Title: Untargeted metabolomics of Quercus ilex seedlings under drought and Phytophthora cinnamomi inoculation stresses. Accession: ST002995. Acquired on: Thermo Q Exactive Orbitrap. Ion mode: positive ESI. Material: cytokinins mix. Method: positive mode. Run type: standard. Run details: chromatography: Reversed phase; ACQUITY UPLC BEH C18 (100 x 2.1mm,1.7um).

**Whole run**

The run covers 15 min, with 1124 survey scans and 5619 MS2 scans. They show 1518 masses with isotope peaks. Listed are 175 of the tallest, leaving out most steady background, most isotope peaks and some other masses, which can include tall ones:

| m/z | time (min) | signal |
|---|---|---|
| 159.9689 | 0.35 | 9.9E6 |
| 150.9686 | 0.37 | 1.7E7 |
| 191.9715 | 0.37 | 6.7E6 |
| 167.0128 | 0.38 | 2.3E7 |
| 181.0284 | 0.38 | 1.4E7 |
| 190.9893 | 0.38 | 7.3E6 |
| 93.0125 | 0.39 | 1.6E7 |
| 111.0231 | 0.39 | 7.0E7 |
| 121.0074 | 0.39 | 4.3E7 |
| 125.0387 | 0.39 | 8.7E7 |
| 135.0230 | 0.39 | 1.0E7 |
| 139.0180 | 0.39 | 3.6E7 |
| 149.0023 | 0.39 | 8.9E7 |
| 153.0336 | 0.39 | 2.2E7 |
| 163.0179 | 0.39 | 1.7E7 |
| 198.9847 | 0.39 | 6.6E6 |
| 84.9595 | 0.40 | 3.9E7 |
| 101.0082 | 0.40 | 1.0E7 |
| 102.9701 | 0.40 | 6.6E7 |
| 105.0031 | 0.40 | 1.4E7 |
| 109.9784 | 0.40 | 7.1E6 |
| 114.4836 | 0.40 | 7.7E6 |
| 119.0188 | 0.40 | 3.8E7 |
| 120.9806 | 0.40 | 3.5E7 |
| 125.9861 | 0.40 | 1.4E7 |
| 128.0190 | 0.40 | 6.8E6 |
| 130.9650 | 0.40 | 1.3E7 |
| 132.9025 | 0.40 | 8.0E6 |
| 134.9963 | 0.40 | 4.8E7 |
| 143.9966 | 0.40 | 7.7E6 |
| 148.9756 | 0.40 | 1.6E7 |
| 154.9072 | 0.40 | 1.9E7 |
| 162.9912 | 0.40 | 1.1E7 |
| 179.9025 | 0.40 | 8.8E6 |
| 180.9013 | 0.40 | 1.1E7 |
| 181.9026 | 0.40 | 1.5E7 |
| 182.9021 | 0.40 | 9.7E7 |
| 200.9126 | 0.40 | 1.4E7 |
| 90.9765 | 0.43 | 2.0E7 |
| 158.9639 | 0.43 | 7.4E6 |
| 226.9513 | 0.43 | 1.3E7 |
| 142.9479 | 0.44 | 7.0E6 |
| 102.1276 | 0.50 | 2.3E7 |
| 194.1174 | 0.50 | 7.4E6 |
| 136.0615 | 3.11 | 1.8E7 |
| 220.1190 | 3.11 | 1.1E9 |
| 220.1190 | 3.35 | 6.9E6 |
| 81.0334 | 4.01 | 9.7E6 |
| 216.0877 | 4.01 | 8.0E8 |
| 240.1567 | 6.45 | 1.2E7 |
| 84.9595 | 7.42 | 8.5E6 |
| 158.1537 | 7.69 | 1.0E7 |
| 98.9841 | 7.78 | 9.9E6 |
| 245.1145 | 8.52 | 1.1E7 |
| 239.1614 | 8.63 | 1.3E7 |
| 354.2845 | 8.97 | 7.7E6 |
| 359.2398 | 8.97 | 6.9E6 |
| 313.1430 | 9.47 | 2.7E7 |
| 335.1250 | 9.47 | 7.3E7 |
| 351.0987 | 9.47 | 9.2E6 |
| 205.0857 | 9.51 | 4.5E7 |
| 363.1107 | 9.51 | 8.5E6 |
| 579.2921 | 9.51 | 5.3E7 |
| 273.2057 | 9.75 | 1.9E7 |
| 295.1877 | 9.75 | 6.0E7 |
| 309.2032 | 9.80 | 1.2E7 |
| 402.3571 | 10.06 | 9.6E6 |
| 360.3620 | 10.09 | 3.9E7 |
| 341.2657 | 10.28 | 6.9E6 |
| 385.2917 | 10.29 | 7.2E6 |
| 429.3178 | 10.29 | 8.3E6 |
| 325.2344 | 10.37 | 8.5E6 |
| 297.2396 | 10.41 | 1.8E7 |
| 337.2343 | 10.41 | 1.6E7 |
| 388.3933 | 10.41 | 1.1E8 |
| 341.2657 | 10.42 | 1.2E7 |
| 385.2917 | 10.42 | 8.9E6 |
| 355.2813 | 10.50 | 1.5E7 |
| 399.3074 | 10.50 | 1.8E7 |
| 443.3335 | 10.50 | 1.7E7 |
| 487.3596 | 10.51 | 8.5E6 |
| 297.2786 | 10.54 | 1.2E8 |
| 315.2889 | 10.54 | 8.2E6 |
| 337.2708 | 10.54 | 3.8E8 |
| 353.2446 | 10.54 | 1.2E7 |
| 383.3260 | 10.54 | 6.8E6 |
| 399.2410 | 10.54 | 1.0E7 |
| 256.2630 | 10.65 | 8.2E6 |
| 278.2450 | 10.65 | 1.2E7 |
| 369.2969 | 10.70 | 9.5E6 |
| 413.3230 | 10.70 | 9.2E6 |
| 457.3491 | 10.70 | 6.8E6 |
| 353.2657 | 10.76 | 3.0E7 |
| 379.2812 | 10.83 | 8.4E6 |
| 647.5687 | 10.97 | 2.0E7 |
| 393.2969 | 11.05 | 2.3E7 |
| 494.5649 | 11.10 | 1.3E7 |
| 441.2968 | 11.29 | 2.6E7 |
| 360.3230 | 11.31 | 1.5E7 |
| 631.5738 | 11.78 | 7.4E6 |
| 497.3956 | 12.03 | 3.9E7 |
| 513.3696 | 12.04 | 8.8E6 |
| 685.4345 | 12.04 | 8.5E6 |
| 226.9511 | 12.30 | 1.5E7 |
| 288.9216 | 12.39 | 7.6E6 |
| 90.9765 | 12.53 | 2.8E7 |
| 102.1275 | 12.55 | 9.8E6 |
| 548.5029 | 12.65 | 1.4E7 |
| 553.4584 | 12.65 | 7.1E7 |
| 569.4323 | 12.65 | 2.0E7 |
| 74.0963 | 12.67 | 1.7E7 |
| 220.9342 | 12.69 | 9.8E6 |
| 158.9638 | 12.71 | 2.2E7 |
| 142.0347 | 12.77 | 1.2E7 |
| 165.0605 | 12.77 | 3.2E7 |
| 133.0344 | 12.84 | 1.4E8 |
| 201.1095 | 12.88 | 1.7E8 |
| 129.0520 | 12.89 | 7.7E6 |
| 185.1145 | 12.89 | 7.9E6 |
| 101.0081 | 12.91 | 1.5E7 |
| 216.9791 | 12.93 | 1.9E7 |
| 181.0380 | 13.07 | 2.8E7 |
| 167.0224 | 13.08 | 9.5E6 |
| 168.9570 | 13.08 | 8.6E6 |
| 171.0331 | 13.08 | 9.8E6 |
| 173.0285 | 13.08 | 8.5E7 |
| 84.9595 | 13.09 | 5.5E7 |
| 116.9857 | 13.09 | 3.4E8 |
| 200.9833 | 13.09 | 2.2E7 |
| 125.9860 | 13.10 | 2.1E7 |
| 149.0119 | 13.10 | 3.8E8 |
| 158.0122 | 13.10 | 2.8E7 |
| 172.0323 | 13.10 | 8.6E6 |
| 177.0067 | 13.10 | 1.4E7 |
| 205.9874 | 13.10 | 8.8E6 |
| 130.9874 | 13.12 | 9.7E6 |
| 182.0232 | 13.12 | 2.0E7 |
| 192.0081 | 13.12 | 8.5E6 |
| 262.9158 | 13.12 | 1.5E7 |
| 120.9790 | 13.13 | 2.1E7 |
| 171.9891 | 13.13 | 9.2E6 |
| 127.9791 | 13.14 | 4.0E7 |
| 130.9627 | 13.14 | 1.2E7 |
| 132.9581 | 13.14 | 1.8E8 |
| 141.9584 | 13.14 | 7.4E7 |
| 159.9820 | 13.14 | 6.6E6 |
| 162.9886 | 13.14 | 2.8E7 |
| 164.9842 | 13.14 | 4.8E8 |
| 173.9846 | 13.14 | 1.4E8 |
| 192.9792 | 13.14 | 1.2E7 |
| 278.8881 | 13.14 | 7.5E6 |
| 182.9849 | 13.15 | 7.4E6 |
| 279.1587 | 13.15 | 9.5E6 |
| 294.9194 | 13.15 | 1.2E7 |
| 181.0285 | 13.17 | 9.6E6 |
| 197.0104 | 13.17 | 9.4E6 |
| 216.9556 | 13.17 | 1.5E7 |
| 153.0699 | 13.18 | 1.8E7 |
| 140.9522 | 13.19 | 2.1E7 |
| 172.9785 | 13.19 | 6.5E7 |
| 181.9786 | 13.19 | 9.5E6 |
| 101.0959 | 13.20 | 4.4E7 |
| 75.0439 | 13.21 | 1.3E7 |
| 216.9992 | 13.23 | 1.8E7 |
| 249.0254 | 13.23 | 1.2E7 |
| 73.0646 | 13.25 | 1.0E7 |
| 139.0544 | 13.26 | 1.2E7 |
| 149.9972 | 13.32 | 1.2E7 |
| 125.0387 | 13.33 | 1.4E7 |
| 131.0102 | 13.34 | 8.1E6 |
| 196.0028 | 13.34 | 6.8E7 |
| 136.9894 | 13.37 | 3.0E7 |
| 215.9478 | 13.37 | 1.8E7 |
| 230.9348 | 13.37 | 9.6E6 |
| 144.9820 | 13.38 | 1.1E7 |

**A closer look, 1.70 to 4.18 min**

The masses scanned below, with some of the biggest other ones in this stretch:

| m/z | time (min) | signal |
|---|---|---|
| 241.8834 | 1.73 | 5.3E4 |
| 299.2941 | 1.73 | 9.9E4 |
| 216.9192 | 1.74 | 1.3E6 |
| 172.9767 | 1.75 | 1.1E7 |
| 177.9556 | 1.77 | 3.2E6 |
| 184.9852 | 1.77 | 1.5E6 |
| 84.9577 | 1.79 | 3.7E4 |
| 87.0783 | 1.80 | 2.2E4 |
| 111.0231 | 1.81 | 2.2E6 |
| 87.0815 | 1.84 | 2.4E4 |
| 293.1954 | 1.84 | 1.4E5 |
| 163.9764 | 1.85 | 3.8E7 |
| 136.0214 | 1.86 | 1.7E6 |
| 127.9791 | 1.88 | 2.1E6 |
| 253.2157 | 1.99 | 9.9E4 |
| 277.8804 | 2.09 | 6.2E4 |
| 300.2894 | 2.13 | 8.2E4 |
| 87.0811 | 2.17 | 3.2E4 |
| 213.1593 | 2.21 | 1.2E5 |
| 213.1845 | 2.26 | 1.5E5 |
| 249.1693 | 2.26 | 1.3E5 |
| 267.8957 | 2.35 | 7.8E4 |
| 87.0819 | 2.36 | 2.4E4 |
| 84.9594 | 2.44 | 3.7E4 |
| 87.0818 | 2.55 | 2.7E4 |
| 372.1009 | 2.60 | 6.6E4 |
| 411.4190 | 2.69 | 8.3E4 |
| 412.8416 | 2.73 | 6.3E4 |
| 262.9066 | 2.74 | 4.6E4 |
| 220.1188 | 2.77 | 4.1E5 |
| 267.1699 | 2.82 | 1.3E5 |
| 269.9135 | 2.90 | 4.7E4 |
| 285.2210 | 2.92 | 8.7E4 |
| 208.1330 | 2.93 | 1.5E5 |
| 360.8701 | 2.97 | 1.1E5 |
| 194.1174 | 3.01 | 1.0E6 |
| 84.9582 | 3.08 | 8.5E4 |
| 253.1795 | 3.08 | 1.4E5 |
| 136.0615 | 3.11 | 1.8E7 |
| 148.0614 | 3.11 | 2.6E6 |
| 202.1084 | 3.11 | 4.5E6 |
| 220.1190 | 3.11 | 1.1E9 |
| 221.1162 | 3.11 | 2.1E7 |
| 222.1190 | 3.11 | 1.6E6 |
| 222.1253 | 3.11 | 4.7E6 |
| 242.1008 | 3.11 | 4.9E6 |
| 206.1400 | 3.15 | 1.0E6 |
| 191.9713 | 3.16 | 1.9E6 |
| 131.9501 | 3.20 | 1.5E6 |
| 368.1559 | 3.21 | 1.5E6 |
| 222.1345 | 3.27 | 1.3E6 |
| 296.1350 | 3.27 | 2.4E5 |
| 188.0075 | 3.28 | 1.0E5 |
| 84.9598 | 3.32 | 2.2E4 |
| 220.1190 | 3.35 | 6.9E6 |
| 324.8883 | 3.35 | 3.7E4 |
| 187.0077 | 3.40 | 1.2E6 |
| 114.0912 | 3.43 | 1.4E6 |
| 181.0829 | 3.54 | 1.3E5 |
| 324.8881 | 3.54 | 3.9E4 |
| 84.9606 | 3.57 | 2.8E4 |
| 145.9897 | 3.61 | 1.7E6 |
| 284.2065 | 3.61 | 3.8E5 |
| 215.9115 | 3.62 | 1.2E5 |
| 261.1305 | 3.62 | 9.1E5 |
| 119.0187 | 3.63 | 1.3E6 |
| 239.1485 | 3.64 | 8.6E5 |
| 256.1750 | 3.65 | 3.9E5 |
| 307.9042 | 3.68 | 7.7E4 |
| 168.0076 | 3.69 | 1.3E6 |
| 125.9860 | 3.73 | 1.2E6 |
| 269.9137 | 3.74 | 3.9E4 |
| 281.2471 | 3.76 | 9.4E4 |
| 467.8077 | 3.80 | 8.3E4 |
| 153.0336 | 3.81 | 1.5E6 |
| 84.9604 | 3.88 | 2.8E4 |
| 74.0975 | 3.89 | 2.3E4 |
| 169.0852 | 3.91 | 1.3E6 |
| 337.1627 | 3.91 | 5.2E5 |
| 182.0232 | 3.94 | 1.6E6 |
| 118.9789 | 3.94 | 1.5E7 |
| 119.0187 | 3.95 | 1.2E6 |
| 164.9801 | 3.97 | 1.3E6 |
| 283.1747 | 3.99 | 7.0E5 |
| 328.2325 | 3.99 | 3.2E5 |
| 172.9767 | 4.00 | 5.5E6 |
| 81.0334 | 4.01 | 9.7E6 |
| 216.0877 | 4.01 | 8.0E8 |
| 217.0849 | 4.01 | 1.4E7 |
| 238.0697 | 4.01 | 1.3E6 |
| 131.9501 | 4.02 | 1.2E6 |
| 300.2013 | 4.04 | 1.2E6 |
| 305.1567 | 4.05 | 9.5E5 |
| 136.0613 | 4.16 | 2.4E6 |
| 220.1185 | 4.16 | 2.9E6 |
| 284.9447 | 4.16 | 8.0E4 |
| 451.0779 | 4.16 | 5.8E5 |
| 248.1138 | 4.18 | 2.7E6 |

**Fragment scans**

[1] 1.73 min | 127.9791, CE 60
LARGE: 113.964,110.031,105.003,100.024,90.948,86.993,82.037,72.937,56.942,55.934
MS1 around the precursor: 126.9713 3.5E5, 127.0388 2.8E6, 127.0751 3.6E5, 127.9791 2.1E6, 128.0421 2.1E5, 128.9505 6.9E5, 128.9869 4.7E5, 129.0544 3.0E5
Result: No confident formula. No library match.

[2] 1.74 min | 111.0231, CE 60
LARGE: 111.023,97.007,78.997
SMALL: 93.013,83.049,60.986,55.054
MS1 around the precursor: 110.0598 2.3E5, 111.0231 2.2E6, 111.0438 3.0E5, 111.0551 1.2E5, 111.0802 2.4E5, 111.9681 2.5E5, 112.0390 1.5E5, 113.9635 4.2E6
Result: Best ion formula, uncertain: C9H3+. May be an in-source fragment.

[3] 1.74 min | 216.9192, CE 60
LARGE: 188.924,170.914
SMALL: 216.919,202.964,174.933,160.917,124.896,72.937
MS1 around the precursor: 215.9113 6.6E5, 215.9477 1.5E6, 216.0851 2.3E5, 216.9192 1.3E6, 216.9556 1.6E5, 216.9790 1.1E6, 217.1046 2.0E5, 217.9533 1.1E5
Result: Reads as inorganic or metal-containing ion. The spectrum may be mixed.

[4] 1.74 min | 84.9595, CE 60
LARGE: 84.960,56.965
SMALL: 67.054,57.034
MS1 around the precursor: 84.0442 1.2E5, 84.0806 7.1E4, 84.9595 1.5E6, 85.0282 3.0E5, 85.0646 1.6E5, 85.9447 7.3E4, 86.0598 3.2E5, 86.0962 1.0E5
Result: Reads as inorganic or metal-containing ion.

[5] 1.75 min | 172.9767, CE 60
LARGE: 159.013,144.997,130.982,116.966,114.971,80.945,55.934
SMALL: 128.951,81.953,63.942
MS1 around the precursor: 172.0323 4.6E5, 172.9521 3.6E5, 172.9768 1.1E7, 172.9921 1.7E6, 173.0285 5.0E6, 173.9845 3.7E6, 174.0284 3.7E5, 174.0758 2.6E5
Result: Reads as inorganic or metal-containing ion.

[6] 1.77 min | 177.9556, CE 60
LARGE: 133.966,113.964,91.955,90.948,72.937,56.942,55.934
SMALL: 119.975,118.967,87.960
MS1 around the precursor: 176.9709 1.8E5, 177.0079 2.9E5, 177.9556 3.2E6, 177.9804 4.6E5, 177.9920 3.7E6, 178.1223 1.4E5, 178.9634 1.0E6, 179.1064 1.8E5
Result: Reads as inorganic or metal-containing ion. The spectrum may be mixed.

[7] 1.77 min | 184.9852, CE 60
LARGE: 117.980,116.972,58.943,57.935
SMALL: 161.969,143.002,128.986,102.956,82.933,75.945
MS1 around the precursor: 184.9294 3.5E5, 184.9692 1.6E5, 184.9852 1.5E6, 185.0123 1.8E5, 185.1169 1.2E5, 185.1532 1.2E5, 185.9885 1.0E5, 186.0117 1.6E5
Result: Reads as inorganic or metal-containing ion.

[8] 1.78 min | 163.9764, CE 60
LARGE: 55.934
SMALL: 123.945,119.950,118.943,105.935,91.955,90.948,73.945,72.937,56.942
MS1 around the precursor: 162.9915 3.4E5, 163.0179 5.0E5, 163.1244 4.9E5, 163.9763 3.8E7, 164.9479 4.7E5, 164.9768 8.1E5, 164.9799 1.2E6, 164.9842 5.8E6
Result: Reads as inorganic or metal-containing ion.

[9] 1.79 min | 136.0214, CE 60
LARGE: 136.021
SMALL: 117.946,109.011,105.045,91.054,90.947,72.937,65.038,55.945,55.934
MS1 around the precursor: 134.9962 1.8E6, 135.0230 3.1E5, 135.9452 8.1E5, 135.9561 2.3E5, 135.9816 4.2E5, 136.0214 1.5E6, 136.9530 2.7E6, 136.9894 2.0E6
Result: The ion is C7H6NS+. The spectrum may be mixed.

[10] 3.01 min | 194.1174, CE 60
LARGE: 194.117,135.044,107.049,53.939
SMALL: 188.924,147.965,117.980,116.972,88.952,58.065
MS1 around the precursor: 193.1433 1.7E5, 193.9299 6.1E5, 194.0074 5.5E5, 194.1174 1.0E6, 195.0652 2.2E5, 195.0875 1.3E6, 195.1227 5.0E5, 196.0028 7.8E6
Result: Precursor loses C3H9N to 135.044. No confident formula. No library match. The spectrum may be mixed.

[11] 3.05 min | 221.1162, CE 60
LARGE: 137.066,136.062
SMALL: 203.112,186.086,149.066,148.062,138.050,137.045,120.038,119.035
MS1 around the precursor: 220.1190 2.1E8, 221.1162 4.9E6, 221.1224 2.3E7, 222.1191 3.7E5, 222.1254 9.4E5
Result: No confident formula. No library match. The spectrum may be mixed.

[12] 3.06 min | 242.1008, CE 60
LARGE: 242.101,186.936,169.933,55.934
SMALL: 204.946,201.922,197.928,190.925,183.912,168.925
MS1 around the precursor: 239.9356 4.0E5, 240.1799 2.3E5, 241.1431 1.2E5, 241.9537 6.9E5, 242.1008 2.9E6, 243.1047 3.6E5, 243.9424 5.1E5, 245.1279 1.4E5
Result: The ion is C10H13N5NaO+. Another ion of the same compound would help confirm this. Much of the strong signal is not assigned to this ion.

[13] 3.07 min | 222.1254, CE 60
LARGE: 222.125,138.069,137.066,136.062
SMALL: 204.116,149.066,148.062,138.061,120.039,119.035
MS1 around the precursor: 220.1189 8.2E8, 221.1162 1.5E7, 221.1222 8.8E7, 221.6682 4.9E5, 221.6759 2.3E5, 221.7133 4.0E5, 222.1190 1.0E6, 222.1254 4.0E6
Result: Best ion formula, uncertain: C10H14N5O+. The selected precursor is its M+2 isotope peak.

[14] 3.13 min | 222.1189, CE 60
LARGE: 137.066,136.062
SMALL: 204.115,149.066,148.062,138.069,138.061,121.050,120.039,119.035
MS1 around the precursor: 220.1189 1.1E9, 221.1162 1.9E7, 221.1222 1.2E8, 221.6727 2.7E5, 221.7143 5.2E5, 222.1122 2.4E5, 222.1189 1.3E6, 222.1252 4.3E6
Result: No confident formula. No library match. The spectrum may be mixed.

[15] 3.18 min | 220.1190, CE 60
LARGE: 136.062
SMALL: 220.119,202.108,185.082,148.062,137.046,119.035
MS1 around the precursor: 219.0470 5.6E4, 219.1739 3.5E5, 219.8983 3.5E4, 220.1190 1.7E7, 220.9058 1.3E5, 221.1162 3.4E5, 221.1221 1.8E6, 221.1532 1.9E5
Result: Zeatin, C10H13N5O, [M+H]+, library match (level 2). SMILES n1cnc(NCC=C(C)CO)c2nc[nH]c12.
Fragment ions: 119.035 = C5H3N4+ (piece *c1ncnc2[nH]cnc12); 136.062 = C5H6N5+ protonated adenine; 148.062 = C6H6N5+ (piece *CNc1ncnc2[nH]cnc12); 185.082 = C10H9N4+; 202.108 = C10H12N5+; 220.119 = C10H14N5O+ precursor

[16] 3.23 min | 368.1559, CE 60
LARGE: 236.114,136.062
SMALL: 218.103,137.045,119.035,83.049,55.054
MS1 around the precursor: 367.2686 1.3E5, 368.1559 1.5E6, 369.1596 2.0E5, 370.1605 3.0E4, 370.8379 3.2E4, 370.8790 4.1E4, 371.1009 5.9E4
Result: Level 3: related to the [M+H]+ ion of N-2-Hydroxycyclopentyladenosine, OCC1OC(n2cnc3c(NC4CCCC4O)ncnc32)C(O)C1O, with +O (+15.9949 Da). Likely C15H21N5O6, observed as [M+H]+. Most simply an extra oxygen (hydroxylated or oxidized form), position undetermined. The formula is firmer than the structure.
Fragment ions: 83.049 = C5H7O+; 119.035 = C5H3N4+; 136.062 = C5H6N5+; 218.103 = C10H12N5O+; 236.114 = C10H14N5O2+

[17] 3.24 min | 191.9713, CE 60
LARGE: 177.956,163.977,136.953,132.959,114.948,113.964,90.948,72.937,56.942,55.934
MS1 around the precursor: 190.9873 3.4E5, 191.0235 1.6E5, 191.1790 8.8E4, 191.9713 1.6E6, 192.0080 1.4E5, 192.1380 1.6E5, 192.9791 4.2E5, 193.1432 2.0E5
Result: Reads as inorganic or metal-containing ion.

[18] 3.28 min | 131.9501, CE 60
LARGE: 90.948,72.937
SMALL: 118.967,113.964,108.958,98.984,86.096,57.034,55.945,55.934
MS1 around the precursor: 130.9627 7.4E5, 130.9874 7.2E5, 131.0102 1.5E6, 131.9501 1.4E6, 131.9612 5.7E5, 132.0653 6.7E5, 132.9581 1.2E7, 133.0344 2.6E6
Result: Reads as inorganic or metal-containing ion. The spectrum may be mixed.

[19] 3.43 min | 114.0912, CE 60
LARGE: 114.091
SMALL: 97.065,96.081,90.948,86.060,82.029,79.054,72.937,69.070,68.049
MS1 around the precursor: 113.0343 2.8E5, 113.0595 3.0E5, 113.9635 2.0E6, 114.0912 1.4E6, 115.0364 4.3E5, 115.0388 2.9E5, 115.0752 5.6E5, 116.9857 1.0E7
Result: Ion C6H12NO+, likely [M+H]+ of C6H11NO; structure open. The spectrum may be mixed.

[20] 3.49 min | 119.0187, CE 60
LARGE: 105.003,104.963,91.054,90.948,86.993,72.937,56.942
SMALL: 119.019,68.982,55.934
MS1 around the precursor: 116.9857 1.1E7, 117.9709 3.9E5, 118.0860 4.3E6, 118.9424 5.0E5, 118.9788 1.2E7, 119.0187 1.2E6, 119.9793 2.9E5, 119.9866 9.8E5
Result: Probably not a sample metabolite as such: magnesium adduct ion, MgC2H7O4+. The spectrum may be mixed.

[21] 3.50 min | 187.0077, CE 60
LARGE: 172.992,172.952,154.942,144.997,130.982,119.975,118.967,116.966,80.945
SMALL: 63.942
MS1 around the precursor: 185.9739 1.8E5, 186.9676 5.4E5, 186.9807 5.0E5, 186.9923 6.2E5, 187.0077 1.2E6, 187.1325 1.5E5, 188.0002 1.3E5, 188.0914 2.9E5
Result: Reads as inorganic or metal-containing ion. The spectrum may be mixed.

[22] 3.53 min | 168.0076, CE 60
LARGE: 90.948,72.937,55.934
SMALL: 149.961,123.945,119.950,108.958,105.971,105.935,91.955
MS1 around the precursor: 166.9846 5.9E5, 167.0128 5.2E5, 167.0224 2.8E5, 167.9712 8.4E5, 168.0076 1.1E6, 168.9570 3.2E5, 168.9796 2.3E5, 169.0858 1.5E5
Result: Reads as inorganic or metal-containing ion. The spectrum may be mixed.

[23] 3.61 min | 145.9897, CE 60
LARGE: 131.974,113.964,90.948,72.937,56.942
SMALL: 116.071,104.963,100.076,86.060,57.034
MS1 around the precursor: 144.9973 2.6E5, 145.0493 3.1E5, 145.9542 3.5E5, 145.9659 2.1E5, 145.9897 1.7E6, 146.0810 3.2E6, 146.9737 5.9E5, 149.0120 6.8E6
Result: Probably not a sample metabolite as such: iron adduct ion, FeC3H8NO2+. The spectrum may be mixed.

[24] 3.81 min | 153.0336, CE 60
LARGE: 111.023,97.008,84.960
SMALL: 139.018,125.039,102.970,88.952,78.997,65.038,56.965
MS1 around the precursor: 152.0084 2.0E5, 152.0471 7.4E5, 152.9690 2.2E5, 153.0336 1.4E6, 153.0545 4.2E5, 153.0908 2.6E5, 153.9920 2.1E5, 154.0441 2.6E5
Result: Precursor loses C2H2O to 111.023. No confident formula. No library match. The spectrum may be mixed.

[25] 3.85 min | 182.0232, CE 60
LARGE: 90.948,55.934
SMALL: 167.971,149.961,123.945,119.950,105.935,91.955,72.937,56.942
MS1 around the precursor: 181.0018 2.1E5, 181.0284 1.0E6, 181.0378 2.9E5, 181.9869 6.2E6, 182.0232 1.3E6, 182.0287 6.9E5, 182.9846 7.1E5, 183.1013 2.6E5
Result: Reads as inorganic or metal-containing ion. The spectrum may be mixed.

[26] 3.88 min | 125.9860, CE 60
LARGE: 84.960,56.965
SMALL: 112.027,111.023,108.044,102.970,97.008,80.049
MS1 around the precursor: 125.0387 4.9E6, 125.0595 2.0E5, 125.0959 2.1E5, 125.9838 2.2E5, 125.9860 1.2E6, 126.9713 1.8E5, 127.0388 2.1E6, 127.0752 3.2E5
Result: Probably not a sample metabolite as such: calcium adduct ion, CaC3H4NO2+.

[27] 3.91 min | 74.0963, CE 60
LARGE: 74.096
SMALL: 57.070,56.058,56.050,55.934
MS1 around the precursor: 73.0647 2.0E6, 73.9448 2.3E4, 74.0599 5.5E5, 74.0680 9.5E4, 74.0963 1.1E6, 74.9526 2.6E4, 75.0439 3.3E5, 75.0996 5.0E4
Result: The ion is C4H12N+. May be an in-source fragment.
Fragment ions: 57.070 = C4H9+; 74.096 = C4H12N+ precursor

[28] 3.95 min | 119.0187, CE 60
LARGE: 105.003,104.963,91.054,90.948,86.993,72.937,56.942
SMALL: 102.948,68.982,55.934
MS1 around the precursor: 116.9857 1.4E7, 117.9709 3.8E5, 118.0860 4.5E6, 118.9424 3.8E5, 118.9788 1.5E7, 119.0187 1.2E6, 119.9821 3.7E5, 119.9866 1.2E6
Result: Reads as inorganic or metal-containing ion. The spectrum may be mixed.

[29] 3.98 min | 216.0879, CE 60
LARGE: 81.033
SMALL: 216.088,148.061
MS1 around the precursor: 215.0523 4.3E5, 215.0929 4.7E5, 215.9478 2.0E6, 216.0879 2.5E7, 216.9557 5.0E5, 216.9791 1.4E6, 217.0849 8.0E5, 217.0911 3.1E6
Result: [M+H]+ of C10H9N5O, probably kinetin, c1coc(CNc2[nH]cnc3ncnc2-3)c1.
Structure candidates for C10H9N5O [M+H]+, most likely first: kinetin, c1coc(CNc2[nH]cnc3ncnc2-3)c1, p=73%; N-(furan-2-ylmethyl)-1H-pyrazolo[5,4-d]pyrimidin-4-amine, c1coc(CN=c2ncnc3[nH][nH]cc2-3)c1, p=6%; none of these, p=21%
Fragment ions: 81.033 = C5H5O+ (piece *Cc1ccco1); 148.061 = C6H6N5+ (piece *CNc1[nH]cnc2ncnc1-2); 216.088 = C10H10N5O+ precursor

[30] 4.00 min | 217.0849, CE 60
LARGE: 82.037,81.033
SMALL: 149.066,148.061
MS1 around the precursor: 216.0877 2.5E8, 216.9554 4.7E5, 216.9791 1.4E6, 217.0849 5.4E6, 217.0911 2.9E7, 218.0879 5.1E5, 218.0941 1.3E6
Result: Best ion formula, uncertain: C13H13O3+. May be an in-source fragment. The spectrum may be mixed.
Fragment ions: 81.033 = C5H5O+

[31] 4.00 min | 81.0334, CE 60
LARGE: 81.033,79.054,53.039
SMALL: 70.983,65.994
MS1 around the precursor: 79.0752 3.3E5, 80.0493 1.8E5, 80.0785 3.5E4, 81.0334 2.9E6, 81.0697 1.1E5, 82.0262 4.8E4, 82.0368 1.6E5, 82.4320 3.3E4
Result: Appears at about the same time as scan 29, whose fragments include this mass, so it may be a piece formed before the scan. Without that clue: Best ion formula, uncertain: C5H5O+. May be an in-source fragment.
Fragment ions: 53.039 = C4H5+; 81.033 = C5H5O+ precursor

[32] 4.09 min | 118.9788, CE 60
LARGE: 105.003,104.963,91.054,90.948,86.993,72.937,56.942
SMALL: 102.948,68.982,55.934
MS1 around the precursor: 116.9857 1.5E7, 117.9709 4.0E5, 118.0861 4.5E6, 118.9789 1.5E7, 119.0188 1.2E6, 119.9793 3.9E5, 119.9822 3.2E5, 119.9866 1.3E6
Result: Probably not a sample metabolite as such: iron adduct ion, FeC2H7O2+.

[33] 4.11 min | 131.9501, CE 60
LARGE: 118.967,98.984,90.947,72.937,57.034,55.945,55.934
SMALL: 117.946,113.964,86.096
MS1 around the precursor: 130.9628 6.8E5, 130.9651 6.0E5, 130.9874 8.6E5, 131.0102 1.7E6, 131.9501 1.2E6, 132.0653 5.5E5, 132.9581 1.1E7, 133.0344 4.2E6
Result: Reads as inorganic or metal-containing ion. The spectrum may be mixed.

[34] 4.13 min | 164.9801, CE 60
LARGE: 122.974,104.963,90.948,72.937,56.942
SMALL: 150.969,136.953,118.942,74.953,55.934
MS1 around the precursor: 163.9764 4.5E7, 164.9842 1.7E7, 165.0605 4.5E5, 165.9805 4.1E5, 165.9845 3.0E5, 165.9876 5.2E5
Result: Reads as inorganic or metal-containing ion. The spectrum may be mixed.

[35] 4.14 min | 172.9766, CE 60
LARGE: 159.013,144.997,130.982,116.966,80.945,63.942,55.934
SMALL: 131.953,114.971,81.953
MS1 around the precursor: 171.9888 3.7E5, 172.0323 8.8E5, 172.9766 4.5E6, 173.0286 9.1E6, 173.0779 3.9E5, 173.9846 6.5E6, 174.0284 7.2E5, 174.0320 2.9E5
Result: Reads as inorganic or metal-containing ion. The spectrum may be mixed.

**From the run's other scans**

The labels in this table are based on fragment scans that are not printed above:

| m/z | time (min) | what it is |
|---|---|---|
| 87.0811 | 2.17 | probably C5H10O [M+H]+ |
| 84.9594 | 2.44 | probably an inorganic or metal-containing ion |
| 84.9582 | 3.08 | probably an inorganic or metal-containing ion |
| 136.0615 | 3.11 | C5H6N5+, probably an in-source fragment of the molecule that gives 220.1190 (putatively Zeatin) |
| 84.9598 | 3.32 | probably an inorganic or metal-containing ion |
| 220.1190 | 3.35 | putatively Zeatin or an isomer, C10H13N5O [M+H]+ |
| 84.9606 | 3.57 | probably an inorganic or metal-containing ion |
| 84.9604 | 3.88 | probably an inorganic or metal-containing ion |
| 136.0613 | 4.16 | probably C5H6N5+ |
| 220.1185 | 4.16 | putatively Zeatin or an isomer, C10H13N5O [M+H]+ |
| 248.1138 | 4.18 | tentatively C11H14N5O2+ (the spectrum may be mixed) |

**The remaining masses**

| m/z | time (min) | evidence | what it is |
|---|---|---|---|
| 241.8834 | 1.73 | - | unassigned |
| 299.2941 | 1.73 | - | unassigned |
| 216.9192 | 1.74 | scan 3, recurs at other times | probably an inorganic or metal-containing ion (perhaps background, or a peak's tail) |
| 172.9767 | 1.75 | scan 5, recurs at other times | probably an inorganic or metal-containing ion (perhaps background, or a peak's tail) |
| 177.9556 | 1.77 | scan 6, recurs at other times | probably an inorganic or metal-containing ion (perhaps background, or a peak's tail) |
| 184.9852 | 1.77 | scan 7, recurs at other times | probably an inorganic or metal-containing ion (perhaps background, or a peak's tail) |
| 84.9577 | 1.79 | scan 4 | probably an inorganic or metal-containing ion |
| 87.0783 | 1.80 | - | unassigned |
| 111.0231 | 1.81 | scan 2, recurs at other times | tentatively C9H3+ (perhaps background, or a peak's tail) |
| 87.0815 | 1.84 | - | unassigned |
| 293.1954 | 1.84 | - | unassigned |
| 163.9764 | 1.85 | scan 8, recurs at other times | probably an inorganic or metal-containing ion (perhaps background, or a peak's tail) |
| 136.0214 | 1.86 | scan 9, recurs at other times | probably C7H6NS+ (the spectrum may be mixed) (perhaps background, or a peak's tail) |
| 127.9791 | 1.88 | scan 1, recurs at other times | unassigned (perhaps background, or a peak's tail) |
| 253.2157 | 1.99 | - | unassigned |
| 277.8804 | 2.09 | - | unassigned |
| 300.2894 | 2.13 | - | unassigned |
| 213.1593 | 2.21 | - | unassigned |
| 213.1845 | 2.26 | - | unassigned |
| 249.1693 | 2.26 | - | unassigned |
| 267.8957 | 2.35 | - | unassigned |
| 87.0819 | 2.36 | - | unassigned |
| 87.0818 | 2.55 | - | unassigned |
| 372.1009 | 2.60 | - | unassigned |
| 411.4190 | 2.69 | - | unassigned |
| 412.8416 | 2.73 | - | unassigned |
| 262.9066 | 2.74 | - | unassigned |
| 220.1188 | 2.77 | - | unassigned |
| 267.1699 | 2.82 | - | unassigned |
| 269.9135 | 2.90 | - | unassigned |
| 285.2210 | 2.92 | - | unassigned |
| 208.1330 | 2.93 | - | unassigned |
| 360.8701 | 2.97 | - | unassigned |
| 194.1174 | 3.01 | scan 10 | unassigned |
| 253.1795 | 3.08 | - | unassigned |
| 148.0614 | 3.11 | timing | probably an in-source fragment of the molecule that gives 220.1190 (putatively Zeatin) |
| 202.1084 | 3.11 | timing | probably [M+H-H2O]+ of the molecule that gives 220.1190 (putatively Zeatin) |
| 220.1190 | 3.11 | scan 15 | putatively Zeatin, C10H13N5O [M+H]+ |
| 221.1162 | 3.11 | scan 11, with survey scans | probably an isotope peak of 220.1190 |
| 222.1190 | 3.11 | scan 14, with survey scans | probably an isotope peak of 220.1190 |
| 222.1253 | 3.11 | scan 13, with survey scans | probably an isotope peak of 220.1190 |
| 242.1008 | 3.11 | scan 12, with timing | probably [M+Na]+ of the molecule that gives 220.1190 (putatively Zeatin) |
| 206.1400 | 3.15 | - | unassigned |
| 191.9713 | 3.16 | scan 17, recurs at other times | probably an inorganic or metal-containing ion (perhaps background, or a peak's tail) |
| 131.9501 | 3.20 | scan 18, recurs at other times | probably an inorganic or metal-containing ion (perhaps background, or a peak's tail) |
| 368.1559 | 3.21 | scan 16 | probably C15H21N5O6 [M+H]+ |
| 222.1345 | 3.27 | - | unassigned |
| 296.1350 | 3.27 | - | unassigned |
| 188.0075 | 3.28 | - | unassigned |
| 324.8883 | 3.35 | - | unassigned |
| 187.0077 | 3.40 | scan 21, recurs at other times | probably an inorganic or metal-containing ion (perhaps background, or a peak's tail) |
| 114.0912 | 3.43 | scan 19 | probably C6H11NO [M+H]+ (the spectrum may be mixed) |
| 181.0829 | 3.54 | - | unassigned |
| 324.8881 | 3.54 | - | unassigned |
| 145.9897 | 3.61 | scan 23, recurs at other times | probably an iron adduct ion (perhaps background, or a peak's tail) |
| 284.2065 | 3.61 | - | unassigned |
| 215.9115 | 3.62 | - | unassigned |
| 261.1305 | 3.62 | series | likely an ethoxylated polymer, in a series 44.026 Da apart in neutral mass |
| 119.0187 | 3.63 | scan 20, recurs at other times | probably a magnesium adduct ion (perhaps background, or a peak's tail) |
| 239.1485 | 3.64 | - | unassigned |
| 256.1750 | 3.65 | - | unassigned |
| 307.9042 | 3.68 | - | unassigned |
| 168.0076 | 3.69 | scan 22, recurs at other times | probably an inorganic or metal-containing ion (perhaps background, or a peak's tail) |
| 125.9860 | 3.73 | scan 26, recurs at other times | probably a calcium adduct ion (perhaps background, or a peak's tail) |
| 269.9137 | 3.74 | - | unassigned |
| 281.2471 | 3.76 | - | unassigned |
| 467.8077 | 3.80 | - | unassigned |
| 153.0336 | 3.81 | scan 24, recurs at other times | unassigned (perhaps background, or a peak's tail) |
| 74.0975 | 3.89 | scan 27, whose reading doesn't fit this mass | unassigned |
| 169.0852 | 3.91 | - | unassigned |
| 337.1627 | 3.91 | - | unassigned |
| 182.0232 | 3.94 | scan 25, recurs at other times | probably an inorganic or metal-containing ion (perhaps background, or a peak's tail) |
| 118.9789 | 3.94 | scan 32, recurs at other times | probably an iron adduct ion (perhaps background, or a peak's tail) |
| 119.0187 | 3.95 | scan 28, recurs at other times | probably an inorganic or metal-containing ion (perhaps background, or a peak's tail) |
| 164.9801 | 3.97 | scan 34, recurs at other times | probably an inorganic or metal-containing ion (perhaps background, or a peak's tail) |
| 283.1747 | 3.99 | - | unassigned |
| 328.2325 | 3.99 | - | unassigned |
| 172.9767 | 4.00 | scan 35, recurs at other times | probably an inorganic or metal-containing ion (perhaps background, or a peak's tail) |
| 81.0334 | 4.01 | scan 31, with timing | C5H5O+, probably an in-source fragment of the molecule that gives 216.0877 (likely kinetin) |
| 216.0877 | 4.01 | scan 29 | likely kinetin, C10H9N5O [M+H]+ |
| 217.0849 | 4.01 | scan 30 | tentatively C13H13O3+ (the spectrum may be mixed) |
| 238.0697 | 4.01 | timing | probably [M+Na]+ of the molecule that gives 216.0877 (likely kinetin) |
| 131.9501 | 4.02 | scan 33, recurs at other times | probably an inorganic or metal-containing ion (perhaps background, or a peak's tail) |
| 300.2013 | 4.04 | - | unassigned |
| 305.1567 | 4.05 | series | likely an ethoxylated polymer, in a series 44.026 Da apart in neutral mass |
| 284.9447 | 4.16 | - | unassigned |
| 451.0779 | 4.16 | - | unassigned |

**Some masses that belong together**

- At 3.11 min, 5 masses probably come from one molecule, putatively Zeatin (C10H13N5O): 220.1190 [M+H]+, 242.1008 [M+Na]+, 202.1084 [M+H-H2O]+, 136.0615 fragment and 148.0614 fragment.
- At 4.01 min, 3 masses probably come from one molecule, likely kinetin (C10H9N5O): 216.0877 [M+H]+, 238.0697 [M+Na]+ and 81.0334 fragment.